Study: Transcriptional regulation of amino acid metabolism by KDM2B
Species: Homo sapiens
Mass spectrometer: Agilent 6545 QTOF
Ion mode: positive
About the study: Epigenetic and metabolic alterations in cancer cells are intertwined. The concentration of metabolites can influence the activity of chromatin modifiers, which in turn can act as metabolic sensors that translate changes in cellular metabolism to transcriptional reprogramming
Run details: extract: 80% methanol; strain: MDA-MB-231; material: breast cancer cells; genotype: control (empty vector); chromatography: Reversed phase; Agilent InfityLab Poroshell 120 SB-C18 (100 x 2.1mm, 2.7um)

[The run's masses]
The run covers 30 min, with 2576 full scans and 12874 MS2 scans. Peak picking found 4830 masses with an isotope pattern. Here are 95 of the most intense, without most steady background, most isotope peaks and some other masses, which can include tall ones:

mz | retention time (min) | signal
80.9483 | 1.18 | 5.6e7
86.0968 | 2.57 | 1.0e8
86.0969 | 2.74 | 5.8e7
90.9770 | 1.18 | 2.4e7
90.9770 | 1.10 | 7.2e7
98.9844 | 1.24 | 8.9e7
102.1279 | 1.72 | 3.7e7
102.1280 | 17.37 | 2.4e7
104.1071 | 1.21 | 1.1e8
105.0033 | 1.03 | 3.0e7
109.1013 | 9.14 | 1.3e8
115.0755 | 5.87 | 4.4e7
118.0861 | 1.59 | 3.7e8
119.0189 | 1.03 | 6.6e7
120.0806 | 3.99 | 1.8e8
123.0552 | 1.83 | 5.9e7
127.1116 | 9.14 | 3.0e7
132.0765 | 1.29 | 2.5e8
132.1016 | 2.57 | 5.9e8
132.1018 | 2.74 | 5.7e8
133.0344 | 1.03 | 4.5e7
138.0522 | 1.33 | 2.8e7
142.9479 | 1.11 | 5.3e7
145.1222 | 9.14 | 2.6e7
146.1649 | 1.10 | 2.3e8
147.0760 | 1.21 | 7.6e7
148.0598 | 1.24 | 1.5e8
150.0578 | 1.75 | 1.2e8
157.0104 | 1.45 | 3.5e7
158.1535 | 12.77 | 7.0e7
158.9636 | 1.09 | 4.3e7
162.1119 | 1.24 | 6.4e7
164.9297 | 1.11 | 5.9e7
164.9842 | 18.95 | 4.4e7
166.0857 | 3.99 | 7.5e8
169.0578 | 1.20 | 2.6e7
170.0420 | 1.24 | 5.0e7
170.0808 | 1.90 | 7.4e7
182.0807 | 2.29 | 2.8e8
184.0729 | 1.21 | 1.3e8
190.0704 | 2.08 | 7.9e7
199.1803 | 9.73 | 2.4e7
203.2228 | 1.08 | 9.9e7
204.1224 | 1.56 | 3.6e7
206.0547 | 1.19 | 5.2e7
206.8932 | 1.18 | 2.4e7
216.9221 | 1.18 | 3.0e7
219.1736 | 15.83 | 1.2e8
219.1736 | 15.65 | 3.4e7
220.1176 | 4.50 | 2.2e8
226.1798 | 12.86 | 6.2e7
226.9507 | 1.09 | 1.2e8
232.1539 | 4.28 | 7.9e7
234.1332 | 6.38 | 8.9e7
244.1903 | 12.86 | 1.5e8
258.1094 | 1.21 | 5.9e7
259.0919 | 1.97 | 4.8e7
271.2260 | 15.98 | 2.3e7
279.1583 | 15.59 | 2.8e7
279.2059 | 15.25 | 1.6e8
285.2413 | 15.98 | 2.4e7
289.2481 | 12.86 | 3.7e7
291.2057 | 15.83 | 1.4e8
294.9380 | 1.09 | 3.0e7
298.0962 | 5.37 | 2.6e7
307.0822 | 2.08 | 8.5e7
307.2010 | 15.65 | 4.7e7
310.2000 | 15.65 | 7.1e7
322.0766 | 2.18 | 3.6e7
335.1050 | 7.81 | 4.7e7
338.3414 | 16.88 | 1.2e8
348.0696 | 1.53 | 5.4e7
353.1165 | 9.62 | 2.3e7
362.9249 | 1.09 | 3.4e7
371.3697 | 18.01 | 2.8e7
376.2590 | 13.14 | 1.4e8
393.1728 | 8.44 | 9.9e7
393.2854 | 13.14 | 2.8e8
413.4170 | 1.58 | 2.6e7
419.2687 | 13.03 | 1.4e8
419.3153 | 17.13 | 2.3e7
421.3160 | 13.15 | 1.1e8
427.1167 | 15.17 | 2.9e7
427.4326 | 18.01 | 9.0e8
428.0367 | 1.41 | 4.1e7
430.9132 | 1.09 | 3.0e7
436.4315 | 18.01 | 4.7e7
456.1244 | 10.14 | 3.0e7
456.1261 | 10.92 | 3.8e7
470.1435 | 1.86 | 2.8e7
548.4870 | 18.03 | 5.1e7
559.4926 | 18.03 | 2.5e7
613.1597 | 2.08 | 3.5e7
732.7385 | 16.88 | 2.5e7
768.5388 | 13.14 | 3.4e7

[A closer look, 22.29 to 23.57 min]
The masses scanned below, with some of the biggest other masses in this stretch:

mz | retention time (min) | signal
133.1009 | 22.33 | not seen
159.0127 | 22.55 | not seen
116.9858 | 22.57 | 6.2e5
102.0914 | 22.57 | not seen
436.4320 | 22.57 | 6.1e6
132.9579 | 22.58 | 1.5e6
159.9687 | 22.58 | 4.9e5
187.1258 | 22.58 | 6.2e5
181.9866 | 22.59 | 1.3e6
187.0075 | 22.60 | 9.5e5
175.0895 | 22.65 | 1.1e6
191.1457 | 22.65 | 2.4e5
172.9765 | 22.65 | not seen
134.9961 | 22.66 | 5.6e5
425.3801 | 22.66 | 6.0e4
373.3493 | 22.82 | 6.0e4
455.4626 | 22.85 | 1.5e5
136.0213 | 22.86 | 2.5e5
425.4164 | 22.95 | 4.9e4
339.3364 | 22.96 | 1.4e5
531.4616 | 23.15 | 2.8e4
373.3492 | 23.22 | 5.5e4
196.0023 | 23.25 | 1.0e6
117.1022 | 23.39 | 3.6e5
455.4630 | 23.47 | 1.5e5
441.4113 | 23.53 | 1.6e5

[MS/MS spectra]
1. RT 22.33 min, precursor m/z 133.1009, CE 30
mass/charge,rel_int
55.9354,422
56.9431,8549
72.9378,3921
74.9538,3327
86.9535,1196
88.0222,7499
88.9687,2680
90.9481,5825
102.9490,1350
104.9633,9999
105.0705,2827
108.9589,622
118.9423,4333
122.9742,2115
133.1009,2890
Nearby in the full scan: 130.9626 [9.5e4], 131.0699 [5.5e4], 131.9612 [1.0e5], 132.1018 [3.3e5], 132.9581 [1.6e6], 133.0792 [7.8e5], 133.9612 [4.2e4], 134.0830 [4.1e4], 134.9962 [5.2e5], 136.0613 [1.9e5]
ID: Reads as inorganic or metal-containing ion. Estimated probability 0.80.

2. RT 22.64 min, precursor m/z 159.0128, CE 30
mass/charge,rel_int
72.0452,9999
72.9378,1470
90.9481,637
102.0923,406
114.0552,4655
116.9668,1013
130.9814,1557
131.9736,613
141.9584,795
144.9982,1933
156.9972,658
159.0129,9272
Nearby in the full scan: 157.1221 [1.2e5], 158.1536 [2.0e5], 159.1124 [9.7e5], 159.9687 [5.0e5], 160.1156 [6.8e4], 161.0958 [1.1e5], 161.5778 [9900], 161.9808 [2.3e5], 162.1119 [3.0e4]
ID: Reads as inorganic or metal-containing ion. This scan alone may not settle the call. Estimated probability 0.78.

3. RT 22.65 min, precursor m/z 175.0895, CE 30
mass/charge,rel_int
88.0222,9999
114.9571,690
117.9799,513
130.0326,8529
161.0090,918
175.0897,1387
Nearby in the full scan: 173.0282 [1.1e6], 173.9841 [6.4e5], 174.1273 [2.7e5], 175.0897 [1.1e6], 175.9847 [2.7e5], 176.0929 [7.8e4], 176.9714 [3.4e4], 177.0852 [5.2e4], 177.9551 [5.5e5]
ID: C7H15N2OS+; most likely C7H14N2OS as [M+H]+. No structure assigned. Estimated probability 0.89.
Candidates for C7H14N2OS [M+H]+, with the chance of each: N,N-dimethylmorpholine-4-carbothioamide, CN(C)C(=S)N1CCOCC1 0.36; not listed 0.64
Peak assignments: m/z 88.0222 C3H6NS+ (C4H9NO lost); m/z 130.0326 C5H8NOS+ (C2H7N lost); m/z 175.0897 C7H15N2OS+ (precursor)

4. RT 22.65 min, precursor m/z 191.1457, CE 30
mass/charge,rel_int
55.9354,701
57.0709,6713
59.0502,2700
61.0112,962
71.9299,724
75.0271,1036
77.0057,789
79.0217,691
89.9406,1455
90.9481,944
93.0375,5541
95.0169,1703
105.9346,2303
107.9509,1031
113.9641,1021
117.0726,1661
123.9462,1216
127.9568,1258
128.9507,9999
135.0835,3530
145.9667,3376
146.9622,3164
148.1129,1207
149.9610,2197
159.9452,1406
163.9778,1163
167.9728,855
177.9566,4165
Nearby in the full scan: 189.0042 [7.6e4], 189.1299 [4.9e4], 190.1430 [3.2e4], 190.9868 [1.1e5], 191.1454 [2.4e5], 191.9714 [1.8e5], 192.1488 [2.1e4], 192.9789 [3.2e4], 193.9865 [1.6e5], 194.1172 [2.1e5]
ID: Neutral losses: C4H8 to 135.0835. Formula: undetermined. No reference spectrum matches.

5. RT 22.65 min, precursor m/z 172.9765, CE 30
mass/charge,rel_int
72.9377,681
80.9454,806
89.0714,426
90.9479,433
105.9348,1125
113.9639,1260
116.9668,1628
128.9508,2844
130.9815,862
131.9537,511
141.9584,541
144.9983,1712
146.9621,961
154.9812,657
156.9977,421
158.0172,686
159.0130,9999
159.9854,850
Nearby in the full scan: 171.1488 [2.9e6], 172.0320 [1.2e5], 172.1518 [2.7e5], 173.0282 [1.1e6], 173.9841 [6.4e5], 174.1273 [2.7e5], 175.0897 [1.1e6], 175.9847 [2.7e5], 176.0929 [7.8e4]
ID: Reads as inorganic or metal-containing ion. Estimated probability 0.80.

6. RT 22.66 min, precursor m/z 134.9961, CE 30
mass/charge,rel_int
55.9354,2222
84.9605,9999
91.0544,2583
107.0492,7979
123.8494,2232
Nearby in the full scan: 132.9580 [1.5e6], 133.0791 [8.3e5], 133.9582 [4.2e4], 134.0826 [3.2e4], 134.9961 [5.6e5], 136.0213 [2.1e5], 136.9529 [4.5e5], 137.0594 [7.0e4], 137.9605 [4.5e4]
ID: Formula: undetermined. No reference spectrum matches.

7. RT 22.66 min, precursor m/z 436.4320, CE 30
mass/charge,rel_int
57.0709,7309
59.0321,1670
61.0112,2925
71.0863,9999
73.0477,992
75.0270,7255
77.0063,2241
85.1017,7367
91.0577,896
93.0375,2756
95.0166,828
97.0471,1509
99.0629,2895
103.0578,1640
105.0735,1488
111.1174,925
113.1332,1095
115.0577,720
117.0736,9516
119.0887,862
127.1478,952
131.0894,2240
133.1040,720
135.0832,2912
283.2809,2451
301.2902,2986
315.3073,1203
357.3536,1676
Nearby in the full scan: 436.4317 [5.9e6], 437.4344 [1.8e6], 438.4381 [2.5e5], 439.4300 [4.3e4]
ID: Small ions: 113.1332 C8H17+, 111.1174 C8H15+, 85.1017 C6H13+, 71.0863 C5H11+. Formula: undetermined. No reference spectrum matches.

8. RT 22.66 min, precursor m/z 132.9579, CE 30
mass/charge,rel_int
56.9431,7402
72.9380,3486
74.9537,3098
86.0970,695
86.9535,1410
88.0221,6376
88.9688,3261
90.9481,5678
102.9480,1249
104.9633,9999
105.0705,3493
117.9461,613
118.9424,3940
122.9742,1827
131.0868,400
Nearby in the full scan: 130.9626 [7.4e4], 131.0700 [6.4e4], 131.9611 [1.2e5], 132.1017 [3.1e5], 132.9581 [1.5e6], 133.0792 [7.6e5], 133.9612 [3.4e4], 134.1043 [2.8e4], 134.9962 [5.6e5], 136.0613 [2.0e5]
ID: Reads as inorganic or metal-containing ion. Estimated probability 0.80.

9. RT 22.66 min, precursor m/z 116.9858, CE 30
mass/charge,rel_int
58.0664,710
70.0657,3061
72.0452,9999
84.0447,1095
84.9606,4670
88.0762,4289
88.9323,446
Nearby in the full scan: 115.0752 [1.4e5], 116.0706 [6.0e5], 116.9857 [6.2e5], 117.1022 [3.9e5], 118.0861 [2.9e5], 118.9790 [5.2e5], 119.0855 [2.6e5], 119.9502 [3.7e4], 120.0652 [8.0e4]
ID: Neutral losses: CH4O to 84.9606. Formula: undetermined. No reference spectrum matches.

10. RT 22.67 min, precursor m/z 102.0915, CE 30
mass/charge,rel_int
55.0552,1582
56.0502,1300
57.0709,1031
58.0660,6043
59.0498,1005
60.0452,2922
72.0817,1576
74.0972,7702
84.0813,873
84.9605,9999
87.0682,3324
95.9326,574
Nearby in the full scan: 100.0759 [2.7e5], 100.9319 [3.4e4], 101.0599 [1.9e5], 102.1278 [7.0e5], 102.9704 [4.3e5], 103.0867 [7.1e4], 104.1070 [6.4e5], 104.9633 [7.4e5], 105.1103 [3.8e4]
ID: Best ion formula, uncertain: C5H12NO+. Estimated probability 0.84.
Peak assignments: m/z 55.0552 C4H7+ (CH5NO lost); m/z 56.0502 C3H6N+ (C2H6O lost); m/z 57.0709 C4H9+ (CH3NO lost); m/z 58.0660 C3H8N+ (C2H4O lost); m/z 59.0498 C3H7O+ (C2H5N lost); m/z 60.0452 C2H6NO+ (C3H6 lost); m/z 72.0817 C4H10N+ (CH2O lost); m/z 74.0972 C4H12N+ (CO lost); m/z 84.0813 C5H10N+ (H2O lost)

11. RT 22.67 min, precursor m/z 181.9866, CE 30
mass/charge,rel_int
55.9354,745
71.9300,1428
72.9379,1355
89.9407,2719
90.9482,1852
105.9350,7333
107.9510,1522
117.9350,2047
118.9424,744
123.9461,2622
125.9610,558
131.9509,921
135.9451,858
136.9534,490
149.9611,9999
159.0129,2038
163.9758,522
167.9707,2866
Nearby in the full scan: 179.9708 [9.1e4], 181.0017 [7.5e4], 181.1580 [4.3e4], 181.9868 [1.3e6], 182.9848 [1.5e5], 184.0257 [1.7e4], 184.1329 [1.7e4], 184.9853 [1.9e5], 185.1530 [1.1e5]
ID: Reads as inorganic or metal-containing ion. Estimated probability 0.80.

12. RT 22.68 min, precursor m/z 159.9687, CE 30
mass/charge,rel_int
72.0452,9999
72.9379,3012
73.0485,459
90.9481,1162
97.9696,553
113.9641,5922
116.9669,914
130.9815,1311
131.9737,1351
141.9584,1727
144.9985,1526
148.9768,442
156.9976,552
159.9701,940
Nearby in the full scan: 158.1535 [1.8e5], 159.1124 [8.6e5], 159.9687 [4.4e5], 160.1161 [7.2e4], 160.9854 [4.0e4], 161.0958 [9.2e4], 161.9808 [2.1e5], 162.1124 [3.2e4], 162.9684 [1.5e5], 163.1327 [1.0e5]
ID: Reads as inorganic or metal-containing ion. This scan alone may not settle the call. Estimated probability 0.78.

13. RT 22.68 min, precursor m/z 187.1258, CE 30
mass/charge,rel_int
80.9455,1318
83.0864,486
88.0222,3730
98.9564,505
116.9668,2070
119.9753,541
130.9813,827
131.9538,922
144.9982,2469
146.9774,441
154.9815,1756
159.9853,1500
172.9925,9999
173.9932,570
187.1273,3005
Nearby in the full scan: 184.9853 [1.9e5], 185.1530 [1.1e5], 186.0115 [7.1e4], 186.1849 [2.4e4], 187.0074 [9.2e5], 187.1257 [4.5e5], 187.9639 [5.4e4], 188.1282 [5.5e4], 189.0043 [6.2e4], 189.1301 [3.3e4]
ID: C9H19N2S+; most likely C9H18N2S as [M+H]+. No structure assigned. Much of the strong signal is not assigned to this ion. The spectrum may be mixed.

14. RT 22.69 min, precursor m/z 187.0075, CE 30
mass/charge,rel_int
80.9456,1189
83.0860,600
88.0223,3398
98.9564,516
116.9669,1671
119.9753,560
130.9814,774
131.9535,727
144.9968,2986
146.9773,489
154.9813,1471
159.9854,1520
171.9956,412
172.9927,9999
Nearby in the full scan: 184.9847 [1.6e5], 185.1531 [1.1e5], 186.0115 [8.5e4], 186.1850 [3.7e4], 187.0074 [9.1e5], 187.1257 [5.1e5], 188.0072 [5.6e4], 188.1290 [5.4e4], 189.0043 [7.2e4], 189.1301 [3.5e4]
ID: Neutral losses: CH4O to 154.9813. Formula: undetermined. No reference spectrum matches.

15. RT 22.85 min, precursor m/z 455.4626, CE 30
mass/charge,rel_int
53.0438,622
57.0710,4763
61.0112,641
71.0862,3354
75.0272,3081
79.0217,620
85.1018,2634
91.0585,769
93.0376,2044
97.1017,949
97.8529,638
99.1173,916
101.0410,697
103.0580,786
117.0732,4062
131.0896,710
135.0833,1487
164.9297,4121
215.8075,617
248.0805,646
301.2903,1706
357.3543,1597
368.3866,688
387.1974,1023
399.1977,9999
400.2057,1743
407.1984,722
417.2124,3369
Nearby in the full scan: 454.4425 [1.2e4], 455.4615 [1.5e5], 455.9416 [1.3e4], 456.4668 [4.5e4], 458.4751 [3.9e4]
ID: Small ions: 99.1173 C7H15+, 97.1017 C7H13+, 85.1018 C6H13+, 71.0862 C5H11+. Formula: undetermined. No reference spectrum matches.

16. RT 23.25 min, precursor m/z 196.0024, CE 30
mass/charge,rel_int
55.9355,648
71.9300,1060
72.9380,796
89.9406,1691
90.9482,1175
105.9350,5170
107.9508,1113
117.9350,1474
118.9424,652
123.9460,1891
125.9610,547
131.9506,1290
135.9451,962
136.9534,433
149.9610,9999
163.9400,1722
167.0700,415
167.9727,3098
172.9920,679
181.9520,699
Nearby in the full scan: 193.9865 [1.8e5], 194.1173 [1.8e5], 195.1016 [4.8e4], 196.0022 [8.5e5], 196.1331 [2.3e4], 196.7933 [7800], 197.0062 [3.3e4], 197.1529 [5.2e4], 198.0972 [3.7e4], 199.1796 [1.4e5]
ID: Reads as inorganic or metal-containing ion. Estimated probability 0.80.

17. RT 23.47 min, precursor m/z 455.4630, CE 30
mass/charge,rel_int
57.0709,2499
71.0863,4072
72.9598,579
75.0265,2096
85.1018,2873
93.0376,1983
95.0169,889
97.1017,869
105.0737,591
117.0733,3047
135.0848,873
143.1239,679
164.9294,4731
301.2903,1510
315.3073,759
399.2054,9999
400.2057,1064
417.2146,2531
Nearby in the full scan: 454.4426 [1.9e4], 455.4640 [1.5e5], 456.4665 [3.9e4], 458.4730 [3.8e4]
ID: Small ions: 97.1017 C7H13+, 85.1018 C6H13+. Formula: undetermined. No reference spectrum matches.

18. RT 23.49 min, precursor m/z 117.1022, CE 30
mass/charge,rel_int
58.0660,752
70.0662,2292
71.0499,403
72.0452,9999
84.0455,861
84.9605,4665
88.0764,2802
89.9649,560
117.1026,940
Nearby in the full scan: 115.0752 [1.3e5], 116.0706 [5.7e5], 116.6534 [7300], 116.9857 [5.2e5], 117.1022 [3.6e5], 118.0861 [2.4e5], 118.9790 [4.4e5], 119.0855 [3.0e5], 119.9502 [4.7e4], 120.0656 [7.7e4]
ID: C5H13N2O+; most likely C5H12N2O as [M+H]+. No structure assigned. Estimated probability 0.90. The spectrum may be mixed.
Candidates for C5H12N2O [M+H]+, with the chance of each: Tetramethylurea, CN(C)C(=O)N(C)C 0.53; 3-amino-N,N-dimethylpropanamide, CN(C)C(=O)CCN 0.03; not listed 0.44
Peak assignments: m/z 58.0660 C3H8N+ (C2H5NO lost); m/z 70.0662 C4H8N+ (CH5NO lost); m/z 71.0499 C4H7O+ (CH6N2 lost); m/z 72.0452 C3H6NO+ (C2H7N lost); m/z 88.0764 C4H10NO+ (CH3N lost); m/z 117.1026 C5H13N2O+ (precursor)

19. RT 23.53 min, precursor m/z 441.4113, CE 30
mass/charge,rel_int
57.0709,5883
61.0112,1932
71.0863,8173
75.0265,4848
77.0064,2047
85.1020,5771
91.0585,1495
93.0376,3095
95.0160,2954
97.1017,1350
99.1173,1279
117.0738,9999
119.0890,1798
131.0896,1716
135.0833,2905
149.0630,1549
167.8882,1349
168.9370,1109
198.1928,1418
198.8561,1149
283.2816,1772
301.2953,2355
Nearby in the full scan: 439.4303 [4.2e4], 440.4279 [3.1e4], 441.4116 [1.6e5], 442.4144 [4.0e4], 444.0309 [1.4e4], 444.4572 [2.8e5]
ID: Small ions: 99.1173 C7H15+, 97.1017 C7H13+. Formula: undetermined. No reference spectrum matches.

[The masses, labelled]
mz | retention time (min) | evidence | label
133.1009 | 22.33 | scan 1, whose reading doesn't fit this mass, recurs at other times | not assigned (perhaps background, or a peak's tail)
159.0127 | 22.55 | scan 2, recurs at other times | probably an inorganic or metal-containing ion (not in the survey scan, so doubtful) (perhaps background, or a peak's tail)
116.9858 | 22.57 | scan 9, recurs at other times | not assigned (perhaps background, or a peak's tail)
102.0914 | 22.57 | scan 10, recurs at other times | tentatively C5H12NO+ (not in the survey scan, so doubtful) (perhaps background, or a peak's tail)
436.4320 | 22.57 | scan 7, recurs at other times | not assigned (perhaps background, or a peak's tail)
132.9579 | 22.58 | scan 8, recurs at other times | probably an inorganic or metal-containing ion (perhaps background, or a peak's tail)
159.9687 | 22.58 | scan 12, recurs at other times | probably an inorganic or metal-containing ion (perhaps background, or a peak's tail)
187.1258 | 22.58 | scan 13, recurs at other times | probably C9H18N2S [M+H]+ (the spectrum may be mixed) (perhaps background, or a peak's tail)
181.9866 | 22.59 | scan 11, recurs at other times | probably an inorganic or metal-containing ion (perhaps background, or a peak's tail)
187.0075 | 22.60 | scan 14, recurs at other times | not assigned (perhaps background, or a peak's tail)
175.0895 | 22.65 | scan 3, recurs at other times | probably C7H14N2OS [M+H]+ (perhaps background, or a peak's tail)
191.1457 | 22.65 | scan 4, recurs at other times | not assigned (perhaps background, or a peak's tail)
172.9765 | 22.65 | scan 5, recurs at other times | probably an inorganic or metal-containing ion (not in the survey scan, so doubtful) (perhaps background, or a peak's tail)
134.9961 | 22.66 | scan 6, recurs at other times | not assigned (perhaps background, or a peak's tail)
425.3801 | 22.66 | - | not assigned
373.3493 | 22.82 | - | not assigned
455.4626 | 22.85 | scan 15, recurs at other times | not assigned (perhaps background, or a peak's tail)
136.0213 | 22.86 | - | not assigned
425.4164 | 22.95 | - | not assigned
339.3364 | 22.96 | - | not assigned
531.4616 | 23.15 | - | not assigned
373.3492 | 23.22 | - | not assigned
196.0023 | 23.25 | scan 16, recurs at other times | probably an inorganic or metal-containing ion (perhaps background, or a peak's tail)
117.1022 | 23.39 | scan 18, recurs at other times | probably C5H12N2O [M+H]+ (the spectrum may be mixed) (perhaps background, or a peak's tail)
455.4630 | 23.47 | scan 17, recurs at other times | not assigned (perhaps background, or a peak's tail)
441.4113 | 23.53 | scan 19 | not assigned